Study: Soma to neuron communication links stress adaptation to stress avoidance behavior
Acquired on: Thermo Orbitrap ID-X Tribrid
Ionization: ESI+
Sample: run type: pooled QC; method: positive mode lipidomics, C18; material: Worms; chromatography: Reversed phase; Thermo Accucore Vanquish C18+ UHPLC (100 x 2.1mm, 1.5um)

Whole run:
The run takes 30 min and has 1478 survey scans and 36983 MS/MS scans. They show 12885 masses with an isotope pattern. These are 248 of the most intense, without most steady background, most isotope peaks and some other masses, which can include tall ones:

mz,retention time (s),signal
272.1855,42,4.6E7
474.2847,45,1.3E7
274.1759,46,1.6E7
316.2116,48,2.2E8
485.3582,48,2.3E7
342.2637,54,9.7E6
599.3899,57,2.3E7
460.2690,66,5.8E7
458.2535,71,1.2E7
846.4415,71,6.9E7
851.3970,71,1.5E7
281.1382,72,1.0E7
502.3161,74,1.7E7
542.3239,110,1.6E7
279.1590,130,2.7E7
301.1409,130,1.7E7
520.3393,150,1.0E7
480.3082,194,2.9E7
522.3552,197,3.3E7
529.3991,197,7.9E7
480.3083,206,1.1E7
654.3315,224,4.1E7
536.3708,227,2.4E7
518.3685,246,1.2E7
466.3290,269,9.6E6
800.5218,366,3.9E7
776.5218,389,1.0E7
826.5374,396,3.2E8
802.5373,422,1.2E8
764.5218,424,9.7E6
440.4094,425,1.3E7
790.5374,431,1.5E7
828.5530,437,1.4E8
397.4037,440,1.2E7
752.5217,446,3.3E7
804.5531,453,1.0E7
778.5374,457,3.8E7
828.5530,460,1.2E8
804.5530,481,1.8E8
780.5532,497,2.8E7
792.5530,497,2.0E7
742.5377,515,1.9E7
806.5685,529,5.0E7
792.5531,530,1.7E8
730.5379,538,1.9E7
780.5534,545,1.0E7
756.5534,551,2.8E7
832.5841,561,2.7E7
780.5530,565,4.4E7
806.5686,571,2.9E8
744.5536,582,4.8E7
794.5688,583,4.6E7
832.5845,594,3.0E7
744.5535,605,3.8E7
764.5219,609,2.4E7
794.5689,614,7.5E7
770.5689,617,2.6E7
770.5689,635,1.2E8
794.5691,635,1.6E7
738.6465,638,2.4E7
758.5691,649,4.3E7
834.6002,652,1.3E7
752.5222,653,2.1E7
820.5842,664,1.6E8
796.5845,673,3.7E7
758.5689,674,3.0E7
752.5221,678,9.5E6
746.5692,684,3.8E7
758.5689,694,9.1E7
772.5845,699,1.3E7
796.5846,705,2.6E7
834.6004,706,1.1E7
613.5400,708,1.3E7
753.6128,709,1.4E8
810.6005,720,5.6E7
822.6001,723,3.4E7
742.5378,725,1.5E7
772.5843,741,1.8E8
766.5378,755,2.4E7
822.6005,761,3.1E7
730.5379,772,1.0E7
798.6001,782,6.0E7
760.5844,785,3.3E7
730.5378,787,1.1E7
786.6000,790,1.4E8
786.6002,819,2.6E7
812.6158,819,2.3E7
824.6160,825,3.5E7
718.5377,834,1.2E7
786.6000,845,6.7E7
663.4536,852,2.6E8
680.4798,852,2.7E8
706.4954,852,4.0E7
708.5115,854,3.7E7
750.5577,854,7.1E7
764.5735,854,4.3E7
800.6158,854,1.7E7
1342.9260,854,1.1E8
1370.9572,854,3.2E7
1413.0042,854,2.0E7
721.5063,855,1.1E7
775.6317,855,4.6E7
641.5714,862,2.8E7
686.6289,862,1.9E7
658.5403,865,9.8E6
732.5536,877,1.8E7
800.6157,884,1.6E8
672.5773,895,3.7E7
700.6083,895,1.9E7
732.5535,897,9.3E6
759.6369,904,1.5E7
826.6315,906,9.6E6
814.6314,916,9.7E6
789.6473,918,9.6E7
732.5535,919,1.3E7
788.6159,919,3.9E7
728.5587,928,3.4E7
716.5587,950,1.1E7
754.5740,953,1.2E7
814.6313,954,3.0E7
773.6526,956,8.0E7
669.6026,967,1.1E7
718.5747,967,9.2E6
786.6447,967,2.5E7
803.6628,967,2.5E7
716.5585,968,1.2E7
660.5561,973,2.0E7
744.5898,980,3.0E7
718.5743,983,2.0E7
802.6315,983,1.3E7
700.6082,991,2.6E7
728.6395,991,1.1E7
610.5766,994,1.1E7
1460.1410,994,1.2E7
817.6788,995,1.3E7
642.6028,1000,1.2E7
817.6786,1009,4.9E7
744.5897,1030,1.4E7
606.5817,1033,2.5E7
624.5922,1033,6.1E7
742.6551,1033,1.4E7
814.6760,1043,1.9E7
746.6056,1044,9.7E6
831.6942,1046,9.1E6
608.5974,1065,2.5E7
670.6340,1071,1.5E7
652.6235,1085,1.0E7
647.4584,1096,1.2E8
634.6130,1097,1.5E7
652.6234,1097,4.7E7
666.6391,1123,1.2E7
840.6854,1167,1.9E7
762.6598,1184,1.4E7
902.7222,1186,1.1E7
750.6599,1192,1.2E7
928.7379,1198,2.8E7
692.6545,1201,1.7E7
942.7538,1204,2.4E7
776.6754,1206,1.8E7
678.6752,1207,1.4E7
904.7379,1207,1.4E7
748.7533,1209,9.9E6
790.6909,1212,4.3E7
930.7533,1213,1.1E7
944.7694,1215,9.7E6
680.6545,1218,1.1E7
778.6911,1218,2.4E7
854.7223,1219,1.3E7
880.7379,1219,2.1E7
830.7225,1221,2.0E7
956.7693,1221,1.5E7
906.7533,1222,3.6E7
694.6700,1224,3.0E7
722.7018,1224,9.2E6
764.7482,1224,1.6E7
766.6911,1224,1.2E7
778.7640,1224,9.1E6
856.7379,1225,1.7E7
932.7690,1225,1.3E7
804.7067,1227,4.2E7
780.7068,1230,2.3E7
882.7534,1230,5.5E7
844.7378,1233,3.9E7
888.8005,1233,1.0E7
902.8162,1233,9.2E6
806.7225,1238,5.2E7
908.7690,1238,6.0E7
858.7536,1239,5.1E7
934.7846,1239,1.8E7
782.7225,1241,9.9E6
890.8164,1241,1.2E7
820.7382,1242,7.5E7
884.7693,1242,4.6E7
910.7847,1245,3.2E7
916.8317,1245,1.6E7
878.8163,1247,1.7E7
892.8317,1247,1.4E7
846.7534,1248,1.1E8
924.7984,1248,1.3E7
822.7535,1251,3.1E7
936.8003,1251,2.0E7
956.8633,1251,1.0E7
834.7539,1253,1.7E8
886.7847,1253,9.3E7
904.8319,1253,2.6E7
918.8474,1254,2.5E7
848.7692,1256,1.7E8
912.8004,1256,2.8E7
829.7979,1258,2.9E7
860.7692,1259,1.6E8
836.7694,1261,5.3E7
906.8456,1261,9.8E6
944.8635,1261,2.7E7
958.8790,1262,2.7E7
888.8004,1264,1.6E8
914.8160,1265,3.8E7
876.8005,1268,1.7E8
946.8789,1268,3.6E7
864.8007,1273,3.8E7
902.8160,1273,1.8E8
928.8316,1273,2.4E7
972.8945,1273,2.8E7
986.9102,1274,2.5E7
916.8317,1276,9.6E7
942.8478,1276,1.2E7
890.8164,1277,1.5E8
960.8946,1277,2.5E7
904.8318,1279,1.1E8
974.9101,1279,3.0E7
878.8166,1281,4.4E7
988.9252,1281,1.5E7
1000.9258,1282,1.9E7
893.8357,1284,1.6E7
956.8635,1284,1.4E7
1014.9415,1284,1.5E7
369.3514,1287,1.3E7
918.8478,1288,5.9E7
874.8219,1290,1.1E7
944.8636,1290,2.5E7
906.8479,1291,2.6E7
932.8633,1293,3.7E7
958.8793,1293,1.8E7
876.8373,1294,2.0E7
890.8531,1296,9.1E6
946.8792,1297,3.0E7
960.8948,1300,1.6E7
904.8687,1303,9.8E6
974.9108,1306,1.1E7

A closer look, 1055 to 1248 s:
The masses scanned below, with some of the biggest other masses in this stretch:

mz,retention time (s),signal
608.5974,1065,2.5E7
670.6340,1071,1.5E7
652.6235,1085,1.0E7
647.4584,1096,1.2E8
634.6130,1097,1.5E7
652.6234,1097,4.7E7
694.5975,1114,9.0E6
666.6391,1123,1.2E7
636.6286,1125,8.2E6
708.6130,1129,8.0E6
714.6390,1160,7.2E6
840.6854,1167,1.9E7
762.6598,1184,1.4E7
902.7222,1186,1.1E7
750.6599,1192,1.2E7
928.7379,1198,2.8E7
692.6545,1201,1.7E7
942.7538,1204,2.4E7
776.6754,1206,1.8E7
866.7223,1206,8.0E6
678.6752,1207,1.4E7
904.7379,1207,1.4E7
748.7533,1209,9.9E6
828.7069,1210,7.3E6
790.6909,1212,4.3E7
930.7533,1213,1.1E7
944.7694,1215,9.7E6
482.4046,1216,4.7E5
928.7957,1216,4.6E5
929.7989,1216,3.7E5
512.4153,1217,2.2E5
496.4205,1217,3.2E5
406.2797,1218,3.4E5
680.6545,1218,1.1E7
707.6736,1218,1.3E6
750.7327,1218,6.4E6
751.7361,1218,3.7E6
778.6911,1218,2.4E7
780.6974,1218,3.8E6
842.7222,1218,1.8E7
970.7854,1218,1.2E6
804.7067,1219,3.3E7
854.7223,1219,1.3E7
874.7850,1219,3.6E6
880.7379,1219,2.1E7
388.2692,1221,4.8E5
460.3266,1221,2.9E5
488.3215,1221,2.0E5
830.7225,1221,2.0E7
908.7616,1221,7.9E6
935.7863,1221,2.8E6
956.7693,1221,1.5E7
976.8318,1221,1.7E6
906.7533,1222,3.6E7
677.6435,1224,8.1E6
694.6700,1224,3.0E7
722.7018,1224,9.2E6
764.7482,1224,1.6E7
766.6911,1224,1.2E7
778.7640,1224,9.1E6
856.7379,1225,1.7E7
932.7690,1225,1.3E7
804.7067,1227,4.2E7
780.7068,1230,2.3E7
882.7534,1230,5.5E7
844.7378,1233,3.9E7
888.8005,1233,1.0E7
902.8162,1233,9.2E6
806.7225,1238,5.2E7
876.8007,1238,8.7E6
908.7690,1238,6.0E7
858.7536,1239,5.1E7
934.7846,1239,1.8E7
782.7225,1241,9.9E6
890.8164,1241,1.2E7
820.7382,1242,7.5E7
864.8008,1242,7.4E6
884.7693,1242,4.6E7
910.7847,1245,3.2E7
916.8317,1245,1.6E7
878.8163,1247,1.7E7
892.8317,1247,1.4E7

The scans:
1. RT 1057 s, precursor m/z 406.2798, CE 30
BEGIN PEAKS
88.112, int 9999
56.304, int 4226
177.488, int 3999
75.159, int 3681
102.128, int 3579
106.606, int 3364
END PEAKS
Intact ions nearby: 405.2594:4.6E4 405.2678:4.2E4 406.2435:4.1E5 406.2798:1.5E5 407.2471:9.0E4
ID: Ion formula probably C20H40NO7+. This scan alone may not settle the call. Some main peaks are unassigned, so the spectrum may be mixed. The spectrum may be mixed.

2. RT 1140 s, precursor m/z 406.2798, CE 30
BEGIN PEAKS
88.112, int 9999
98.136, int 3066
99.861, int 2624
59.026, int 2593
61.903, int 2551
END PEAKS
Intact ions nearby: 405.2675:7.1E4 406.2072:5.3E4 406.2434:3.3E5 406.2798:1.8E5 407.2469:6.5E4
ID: Ion formula probably C20H40NO7+. This scan alone may not settle the call. Some main peaks are unassigned, so the spectrum may be mixed. The spectrum may be mixed.

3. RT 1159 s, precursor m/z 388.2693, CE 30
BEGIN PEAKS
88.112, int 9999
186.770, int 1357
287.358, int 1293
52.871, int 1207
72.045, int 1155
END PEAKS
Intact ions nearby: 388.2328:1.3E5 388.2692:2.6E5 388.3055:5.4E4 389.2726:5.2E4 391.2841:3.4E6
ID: Ion formula probably C20H38NO6+. This scan alone may not settle the call. The spectrum may be mixed.
Fragment ions:
m/z 88.112 C5H14N+
Structure candidates for C20H34O6 [M+NH4]+, most likely first:
TXB2, CCCCCC(O)C=CC1OC(O)CC(O)C1CC=CCCCC(=O)O 0.10
something else 0.90

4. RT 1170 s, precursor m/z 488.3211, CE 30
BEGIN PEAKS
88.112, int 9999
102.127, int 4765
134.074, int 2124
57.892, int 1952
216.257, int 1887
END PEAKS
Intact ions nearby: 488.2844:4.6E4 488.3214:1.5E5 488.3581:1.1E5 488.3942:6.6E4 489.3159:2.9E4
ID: Small ions: 102.127 C6H16N+, 88.112 C5H14N+. Candidate ion formulas, none certain: C25H46NO8+, score 0.22. The spectrum may be mixed.

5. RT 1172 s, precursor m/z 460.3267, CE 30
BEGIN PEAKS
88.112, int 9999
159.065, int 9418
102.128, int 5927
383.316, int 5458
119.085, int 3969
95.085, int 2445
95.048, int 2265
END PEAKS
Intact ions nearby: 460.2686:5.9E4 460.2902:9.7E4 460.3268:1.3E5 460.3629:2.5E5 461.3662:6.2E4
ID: Candidate ion formulas, none certain: C24H46NO7+, score 0.79. If C24H46NO7+: fragments: 159.065 C7H11O4+, 119.085 C9H11+, 102.128 C6H16N+, 95.085 C7H11+, 95.048 C6H7O+, 88.112 C5H14N+. The spectrum may be mixed.

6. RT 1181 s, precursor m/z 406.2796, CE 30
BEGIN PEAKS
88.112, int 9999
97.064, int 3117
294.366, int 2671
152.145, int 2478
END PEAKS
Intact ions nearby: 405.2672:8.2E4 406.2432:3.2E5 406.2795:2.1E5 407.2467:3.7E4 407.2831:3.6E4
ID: Ion formula probably C20H40NO7+. This ion alone may not settle the call. The spectrum may be mixed.
Fragment ions:
m/z 88.112 C5H14N+
m/z 97.064 C6H9O+

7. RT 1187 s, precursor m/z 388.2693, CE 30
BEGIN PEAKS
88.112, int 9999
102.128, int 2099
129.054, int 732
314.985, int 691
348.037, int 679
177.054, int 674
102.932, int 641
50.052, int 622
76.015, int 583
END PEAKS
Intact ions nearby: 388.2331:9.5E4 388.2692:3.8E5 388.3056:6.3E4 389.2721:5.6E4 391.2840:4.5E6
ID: Ion formula probably C20H38NO6+.
Fragment ions:
m/z 88.112 C5H14N+
m/z 102.128 C6H16N+
m/z 129.054 C6H9O3+
m/z 177.054 C10H9O3+

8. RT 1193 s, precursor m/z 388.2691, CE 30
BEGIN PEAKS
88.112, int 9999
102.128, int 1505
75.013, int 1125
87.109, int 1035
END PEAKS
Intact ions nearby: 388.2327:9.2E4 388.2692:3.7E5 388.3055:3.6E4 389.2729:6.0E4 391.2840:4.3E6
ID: Ion formula probably C20H38NO6+. This scan alone may not settle the call.
Fragment ions:
m/z 88.112 C5H14N+
m/z 102.128 C6H16N+

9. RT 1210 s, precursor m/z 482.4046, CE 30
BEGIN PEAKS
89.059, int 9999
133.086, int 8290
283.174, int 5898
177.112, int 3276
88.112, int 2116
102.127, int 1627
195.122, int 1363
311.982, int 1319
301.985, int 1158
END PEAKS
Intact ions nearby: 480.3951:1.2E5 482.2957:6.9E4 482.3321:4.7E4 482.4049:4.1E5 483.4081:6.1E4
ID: Composition C25H56NO7+; not identified further. Class: Organooxygen compounds.
Fragment ions:
m/z 195.122 C8H19O5+
m/z 283.174 C12H27O7+

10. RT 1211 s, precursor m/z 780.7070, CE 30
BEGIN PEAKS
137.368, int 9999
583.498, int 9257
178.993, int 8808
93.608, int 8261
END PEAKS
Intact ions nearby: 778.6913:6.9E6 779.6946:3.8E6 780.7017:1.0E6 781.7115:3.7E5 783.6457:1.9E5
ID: Ion formula probably C48H94NO6+. This scan alone may not settle the call. Some main peaks are unassigned, so the spectrum may be mixed.

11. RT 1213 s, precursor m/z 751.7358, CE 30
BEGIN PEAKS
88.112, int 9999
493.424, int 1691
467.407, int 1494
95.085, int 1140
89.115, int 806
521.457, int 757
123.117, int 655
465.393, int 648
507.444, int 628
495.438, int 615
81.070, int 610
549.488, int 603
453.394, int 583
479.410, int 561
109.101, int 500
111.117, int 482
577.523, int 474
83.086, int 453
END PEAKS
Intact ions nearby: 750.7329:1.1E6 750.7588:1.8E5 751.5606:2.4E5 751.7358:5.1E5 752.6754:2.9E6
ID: Ion formula probably C48H96NO4+. The selected precursor is its M+1 isotope peak.

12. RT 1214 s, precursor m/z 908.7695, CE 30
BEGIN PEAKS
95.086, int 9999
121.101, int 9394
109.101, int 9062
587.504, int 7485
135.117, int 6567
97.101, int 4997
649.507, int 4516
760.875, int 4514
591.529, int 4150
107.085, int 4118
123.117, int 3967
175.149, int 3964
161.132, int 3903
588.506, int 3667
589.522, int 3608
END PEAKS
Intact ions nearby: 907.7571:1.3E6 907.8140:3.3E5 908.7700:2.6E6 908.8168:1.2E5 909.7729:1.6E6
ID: Composition C58H102NO6+; not identified further. Class: Glycerolipids.
Fragment ions:
m/z 95.086 C7H11+
m/z 97.101 C7H13+
m/z 107.085 C8H11+
m/z 109.101 C8H13+
m/z 121.101 C9H13+
m/z 123.117 C9H15+
m/z 135.117 C10H15+
m/z 161.132 C12H17+
m/z 587.504 C38H67O4+
m/z 589.522 C41H67NO+•

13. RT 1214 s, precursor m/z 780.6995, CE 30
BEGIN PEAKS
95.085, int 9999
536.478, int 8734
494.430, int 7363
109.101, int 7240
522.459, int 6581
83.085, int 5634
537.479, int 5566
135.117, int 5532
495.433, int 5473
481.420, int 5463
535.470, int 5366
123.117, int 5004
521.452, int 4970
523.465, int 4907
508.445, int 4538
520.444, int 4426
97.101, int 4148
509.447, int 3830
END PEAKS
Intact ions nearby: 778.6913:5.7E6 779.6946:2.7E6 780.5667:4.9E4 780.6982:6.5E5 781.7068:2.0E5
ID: Ion formula probably C48H92NO6+. The selected precursor is its M+2 isotope peak.

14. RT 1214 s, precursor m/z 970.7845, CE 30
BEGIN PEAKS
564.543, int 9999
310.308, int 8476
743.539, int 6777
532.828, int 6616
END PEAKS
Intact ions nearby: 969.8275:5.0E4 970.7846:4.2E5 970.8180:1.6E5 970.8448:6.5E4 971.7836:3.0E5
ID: Ion formula probably C63H104NO6+. This scan alone may not settle the call.

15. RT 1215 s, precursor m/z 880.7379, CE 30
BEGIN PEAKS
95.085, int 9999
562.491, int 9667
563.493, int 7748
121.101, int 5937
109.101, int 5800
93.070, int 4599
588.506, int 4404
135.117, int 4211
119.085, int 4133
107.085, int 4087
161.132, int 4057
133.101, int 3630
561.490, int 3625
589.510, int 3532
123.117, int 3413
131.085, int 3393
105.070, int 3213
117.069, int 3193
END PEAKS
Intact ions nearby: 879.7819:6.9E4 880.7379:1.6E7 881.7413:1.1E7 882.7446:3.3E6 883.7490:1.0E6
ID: Composition C56H98NO6+; not identified further. Class: Glycerolipids.
Fragment ions:
m/z 93.070 C7H9+
m/z 95.085 C7H11+
m/z 105.070 C8H9+
m/z 107.085 C8H11+
m/z 109.101 C8H13+
m/z 117.069 C9H9+
m/z 119.085 C9H11+
m/z 121.101 C9H13+
m/z 123.117 C9H15+
m/z 131.085 C10H11+
m/z 133.101 C10H13+
m/z 135.117 C10H15+
m/z 161.132 C12H17+
m/z 561.490 C39H63NO+•

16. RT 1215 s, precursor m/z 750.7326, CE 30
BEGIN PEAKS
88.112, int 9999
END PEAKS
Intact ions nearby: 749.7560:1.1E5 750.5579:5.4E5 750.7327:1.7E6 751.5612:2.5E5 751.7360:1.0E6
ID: Ion formula probably C48H96NO4+. This scan alone may not settle the call.

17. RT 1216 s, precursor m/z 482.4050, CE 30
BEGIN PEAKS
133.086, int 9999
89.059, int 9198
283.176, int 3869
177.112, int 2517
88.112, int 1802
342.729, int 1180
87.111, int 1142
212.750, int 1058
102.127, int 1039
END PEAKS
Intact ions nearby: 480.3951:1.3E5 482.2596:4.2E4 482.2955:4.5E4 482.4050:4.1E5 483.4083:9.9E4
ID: Ion C25H56NO7+, likely [M+NH4]+ of C25H52O7; structure open. Class: Organooxygen compounds.
Structure candidates for C25H52O7 [M+NH4]+, most likely first:
CCCCCCCCCCCCCOCCOCCOCCOCCOCCOCCO 0.28
CCCCCCCCCCCC(C)OCCOCCOCCOCCOCCOCCO (in silico) 0.06
something else 0.66

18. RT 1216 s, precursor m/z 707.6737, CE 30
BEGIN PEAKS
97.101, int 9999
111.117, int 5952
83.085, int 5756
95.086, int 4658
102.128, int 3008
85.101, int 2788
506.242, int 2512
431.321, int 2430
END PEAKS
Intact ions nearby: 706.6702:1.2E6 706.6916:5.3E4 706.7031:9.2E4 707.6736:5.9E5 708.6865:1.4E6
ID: Small ions: 111.117 C8H15+, 102.128 C6H16N+, 97.101 C7H13+, 95.086 C7H11+, 85.101 C6H13+, 83.085 C6H11+.

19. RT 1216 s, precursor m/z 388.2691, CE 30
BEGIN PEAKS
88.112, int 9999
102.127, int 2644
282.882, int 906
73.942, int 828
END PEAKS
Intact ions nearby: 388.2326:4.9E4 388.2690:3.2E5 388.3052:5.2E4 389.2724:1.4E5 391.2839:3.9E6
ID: Ion formula probably C20H38NO6+. This scan alone may not settle the call.
Fragment ions:
m/z 88.112 C5H14N+
m/z 102.127 C6H16N+

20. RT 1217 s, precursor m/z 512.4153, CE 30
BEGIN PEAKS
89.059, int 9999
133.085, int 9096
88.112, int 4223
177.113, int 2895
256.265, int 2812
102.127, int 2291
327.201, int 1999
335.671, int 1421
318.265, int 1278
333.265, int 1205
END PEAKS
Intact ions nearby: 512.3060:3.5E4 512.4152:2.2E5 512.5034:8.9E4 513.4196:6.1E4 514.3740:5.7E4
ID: Composition C26H58NO8+; not identified further. Class: Organooxygen compounds.
Fragment ions:
m/z 89.059 C4H9O2+
m/z 133.085 C6H13O3+
m/z 327.201 C14H31O8+

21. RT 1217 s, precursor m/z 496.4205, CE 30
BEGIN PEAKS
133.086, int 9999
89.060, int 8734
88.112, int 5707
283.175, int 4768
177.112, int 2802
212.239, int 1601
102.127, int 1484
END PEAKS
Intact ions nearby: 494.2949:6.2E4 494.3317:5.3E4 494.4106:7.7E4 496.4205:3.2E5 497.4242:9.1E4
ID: Composition C26H58NO7+; not identified further.
Fragment ions:
m/z 283.175 C12H27O7+

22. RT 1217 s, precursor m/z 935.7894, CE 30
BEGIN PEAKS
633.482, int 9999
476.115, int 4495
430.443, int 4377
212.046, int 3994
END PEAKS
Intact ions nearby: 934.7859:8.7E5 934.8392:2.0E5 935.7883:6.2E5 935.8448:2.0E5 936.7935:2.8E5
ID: Ion formula probably C60H104NO6+. The selected precursor is its M+1 isotope peak.

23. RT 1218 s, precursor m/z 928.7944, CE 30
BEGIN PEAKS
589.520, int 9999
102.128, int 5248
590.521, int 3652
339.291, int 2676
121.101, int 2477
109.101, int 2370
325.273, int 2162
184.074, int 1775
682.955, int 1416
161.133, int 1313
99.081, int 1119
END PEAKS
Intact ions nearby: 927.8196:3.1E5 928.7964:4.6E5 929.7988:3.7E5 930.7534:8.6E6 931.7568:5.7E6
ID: Ion formula probably C58H106NO7+.
Fragment ions:
m/z 109.101 C8H13+
m/z 121.101 C9H13+
m/z 325.273 C20H37O3+
m/z 339.291 C24H37N+•
m/z 589.520 C38H69O4+

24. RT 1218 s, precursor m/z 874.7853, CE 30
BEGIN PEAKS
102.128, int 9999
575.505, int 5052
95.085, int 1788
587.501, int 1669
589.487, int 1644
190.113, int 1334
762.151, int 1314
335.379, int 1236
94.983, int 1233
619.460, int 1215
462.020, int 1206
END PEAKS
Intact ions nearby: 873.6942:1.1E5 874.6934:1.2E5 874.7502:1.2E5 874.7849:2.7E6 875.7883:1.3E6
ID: Composition C55H104NO6+; not identified further.

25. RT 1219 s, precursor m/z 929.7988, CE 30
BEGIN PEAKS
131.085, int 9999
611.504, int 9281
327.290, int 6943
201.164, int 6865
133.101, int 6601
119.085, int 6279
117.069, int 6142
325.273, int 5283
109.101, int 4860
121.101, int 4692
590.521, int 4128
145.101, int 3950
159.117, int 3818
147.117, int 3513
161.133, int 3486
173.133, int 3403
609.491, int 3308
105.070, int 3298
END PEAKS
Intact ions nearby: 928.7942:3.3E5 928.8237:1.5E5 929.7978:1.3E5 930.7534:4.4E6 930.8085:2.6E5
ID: Small ions: 159.117 C12H15+, 147.117 C11H15+, 145.101 C11H13+, 133.101 C10H13+, 131.085 C10H11+, 121.101 C9H13+, 119.085 C9H11+, 117.069 C9H9+, 109.101 C8H13+, 105.070 C8H9+.

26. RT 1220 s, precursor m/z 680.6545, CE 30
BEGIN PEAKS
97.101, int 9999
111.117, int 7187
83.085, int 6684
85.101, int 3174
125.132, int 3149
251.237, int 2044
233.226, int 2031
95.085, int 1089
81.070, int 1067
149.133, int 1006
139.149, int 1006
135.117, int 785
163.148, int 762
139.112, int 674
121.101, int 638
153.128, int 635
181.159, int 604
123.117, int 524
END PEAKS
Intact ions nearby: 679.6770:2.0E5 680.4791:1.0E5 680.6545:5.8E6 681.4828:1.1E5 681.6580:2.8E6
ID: Ion C43H86NO4+, likely [M+NH4]+ of C43H82O4; structure open.
Fragment ions:
m/z 81.070 C6H9+
m/z 83.085 C6H11+
m/z 85.101 C6H13+
m/z 95.085 C7H11+
m/z 97.101 C7H13+
m/z 111.117 C8H15+
m/z 121.101 C9H13+
m/z 123.117 C9H15+
m/z 125.132 C9H17+
m/z 135.117 C10H15+
m/z 139.112 C9H15O+
m/z 139.149 C10H19+
m/z 149.133 C11H17+
m/z 153.128 C10H17O+
m/z 163.148 C12H19+
m/z 181.159 C12H21O+
m/z 233.226 C17H29+
m/z 251.237 C17H31O+

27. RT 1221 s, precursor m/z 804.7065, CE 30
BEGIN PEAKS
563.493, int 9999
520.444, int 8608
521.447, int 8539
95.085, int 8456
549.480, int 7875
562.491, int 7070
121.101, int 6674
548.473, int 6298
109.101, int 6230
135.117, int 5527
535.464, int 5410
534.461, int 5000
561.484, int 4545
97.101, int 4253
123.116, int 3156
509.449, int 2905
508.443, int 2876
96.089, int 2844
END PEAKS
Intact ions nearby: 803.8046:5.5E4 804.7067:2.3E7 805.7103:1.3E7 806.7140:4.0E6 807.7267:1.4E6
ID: Level 3: TG 47:3 | C50H90O6 | [M+NH4]+. Sum composition; the individual chains are not resolved.
Fragment ions:
m/z 95.085 C7H11+
m/z 97.101 C7H13+
m/z 109.101 C8H13+
m/z 121.101 C9H13+
m/z 123.116 C9H15+
m/z 135.117 C10H15+

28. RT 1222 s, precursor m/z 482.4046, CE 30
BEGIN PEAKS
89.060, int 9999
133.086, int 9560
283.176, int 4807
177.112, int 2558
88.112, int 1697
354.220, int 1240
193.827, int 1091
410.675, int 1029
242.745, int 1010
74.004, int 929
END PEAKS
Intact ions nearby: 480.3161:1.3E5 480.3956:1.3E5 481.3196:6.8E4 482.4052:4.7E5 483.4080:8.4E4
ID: Ion C25H56NO7+, likely [M+NH4]+ of C25H52O7; structure open. Class: Organooxygen compounds.
Structure candidates for C25H52O7 [M+NH4]+, most likely first:
CCCCCCCCCCCCCOCCOCCOCCOCCOCCOCCO 0.28
CCCCCCCCCCCC(C)OCCOCCOCCOCCOCCOCCO (in silico) 0.06
something else 0.66

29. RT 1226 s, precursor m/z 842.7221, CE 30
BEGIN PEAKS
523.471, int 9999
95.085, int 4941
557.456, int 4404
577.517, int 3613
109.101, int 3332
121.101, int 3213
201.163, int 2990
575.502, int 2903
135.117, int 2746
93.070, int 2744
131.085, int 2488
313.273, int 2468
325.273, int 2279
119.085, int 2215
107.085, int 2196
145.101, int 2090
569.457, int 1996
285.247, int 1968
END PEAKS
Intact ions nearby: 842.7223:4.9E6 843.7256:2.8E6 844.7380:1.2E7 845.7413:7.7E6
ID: Ion C53H96NO6+, likely [M+NH4]+ of C53H92O6; structure open. Class: Glycerolipids.
Fragment ions:
m/z 93.070 C7H9+
m/z 95.085 C7H11+
m/z 107.085 C8H11+
m/z 109.101 C8H13+
m/z 119.085 C9H11+
m/z 121.101 C9H13+
m/z 131.085 C10H11+
m/z 135.117 C10H15+
m/z 145.101 C11H13+
m/z 201.163 C15H21+
m/z 313.273 C19H37O3+
m/z 325.273 C20H37O3+
m/z 523.471 C33H63O4+
m/z 557.456 C36H61O4+
m/z 569.457 C37H61O4+
m/z 575.502 C37H67O4+
m/z 577.517 C37H69O4+

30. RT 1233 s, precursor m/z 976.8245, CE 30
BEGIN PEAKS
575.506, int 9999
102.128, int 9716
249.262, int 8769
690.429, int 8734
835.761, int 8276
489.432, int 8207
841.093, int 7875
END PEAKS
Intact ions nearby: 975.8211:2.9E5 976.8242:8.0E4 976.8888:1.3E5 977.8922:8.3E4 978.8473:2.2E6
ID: Ion formula probably C63H108NO6+. The selected precursor is its M+2 isotope peak. The spectrum may be mixed.

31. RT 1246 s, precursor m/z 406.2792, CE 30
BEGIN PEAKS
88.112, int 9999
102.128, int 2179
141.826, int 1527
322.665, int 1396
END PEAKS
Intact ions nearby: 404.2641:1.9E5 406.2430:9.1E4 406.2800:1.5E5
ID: Ion formula probably C20H40NO7+. This ion alone may not settle the call.
Fragment ions:
m/z 88.112 C5H14N+
m/z 102.128 C6H16N+

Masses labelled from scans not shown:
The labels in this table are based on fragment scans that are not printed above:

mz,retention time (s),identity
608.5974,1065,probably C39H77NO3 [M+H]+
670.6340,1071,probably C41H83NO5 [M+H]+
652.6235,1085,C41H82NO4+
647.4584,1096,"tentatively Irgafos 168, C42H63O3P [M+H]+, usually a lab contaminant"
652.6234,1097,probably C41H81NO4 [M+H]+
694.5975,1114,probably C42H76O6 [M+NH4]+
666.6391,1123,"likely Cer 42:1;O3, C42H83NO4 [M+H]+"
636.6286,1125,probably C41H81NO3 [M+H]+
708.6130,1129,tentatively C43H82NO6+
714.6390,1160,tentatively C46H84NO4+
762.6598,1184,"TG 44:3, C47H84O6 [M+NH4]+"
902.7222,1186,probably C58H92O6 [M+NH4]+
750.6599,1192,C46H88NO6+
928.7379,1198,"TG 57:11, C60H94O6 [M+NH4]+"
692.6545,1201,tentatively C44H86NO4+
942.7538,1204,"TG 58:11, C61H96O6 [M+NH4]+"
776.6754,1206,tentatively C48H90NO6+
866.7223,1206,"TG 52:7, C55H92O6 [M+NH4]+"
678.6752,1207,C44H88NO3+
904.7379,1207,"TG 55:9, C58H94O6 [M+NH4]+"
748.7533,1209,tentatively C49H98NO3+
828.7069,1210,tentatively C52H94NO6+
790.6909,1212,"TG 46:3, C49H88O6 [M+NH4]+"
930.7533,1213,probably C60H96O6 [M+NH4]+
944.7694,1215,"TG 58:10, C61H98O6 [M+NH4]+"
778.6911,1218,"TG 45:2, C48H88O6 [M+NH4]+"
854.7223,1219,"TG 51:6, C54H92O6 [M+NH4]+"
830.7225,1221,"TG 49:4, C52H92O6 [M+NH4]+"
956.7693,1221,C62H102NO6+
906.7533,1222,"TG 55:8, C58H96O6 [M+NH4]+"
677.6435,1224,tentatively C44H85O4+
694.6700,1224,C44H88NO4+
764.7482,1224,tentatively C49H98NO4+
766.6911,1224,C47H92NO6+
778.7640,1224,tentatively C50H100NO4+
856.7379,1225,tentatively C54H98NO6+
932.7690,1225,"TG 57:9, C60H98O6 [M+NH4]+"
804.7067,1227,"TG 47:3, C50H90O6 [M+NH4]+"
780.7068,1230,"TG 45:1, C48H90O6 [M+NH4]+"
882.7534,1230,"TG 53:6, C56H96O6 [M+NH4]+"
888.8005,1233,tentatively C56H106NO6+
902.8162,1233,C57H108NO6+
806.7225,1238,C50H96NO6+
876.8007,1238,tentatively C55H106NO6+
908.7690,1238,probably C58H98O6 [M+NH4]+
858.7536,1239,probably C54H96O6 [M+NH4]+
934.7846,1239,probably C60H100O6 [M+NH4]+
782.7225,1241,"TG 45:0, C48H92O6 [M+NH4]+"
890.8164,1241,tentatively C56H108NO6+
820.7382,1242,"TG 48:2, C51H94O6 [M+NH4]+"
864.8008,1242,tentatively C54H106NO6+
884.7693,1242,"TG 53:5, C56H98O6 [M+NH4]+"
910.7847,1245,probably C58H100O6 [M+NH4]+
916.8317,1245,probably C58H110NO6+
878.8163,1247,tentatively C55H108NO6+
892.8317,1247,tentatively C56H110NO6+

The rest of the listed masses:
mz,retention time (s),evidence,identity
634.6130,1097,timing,probably [M+H-H2O]+ of the molecule that gives 652.6234 (C41H81NO4)
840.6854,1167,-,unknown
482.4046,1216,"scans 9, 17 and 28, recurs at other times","probably C25H52O7 [M+NH4]+ (perhaps background, or a peak's tail)"
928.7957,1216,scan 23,tentatively C58H106NO7+
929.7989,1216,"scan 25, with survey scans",probably an isotope peak of 928.7957
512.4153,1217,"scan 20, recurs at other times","C26H58NO8+ (perhaps background, or a peak's tail)"
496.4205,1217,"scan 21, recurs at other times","C26H58NO7+ (perhaps background, or a peak's tail)"
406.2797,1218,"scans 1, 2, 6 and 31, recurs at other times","tentatively C20H40NO7+ (the spectrum may be mixed) (perhaps background, or a peak's tail)"
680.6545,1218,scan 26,probably C43H82O4 [M+NH4]+
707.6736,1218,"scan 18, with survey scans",probably an isotope peak of 706.6703
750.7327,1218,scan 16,tentatively C48H96NO4+
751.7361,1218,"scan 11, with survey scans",probably an isotope peak of 750.7327
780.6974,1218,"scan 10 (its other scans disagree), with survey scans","probably an isotope peak of 778.6911, and not the ion that its scan alone suggests"
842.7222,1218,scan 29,probably C53H92O6 [M+NH4]+
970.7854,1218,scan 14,tentatively C63H104NO6+
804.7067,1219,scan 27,"TG 47:3, C50H90O6 [M+NH4]+"
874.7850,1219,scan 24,probably C55H104NO6+
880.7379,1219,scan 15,C56H98NO6+
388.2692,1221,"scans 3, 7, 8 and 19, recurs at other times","tentatively C20H38NO6+ (the spectrum may be mixed) (perhaps background, or a peak's tail)"
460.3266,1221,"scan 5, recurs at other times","unknown (perhaps background, or a peak's tail)"
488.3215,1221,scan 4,unknown
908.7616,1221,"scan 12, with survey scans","probably an isotope peak of 906.7533, and not the ion that its scan alone suggests"
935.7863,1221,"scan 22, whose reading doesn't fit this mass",unknown
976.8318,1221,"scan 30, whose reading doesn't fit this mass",unknown
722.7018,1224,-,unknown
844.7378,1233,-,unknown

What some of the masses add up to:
- At 1097 s, 2 masses probably come from one molecule, C41H81NO4: 652.6234 [M+H]+ and 634.6130 [M+H-H2O]+.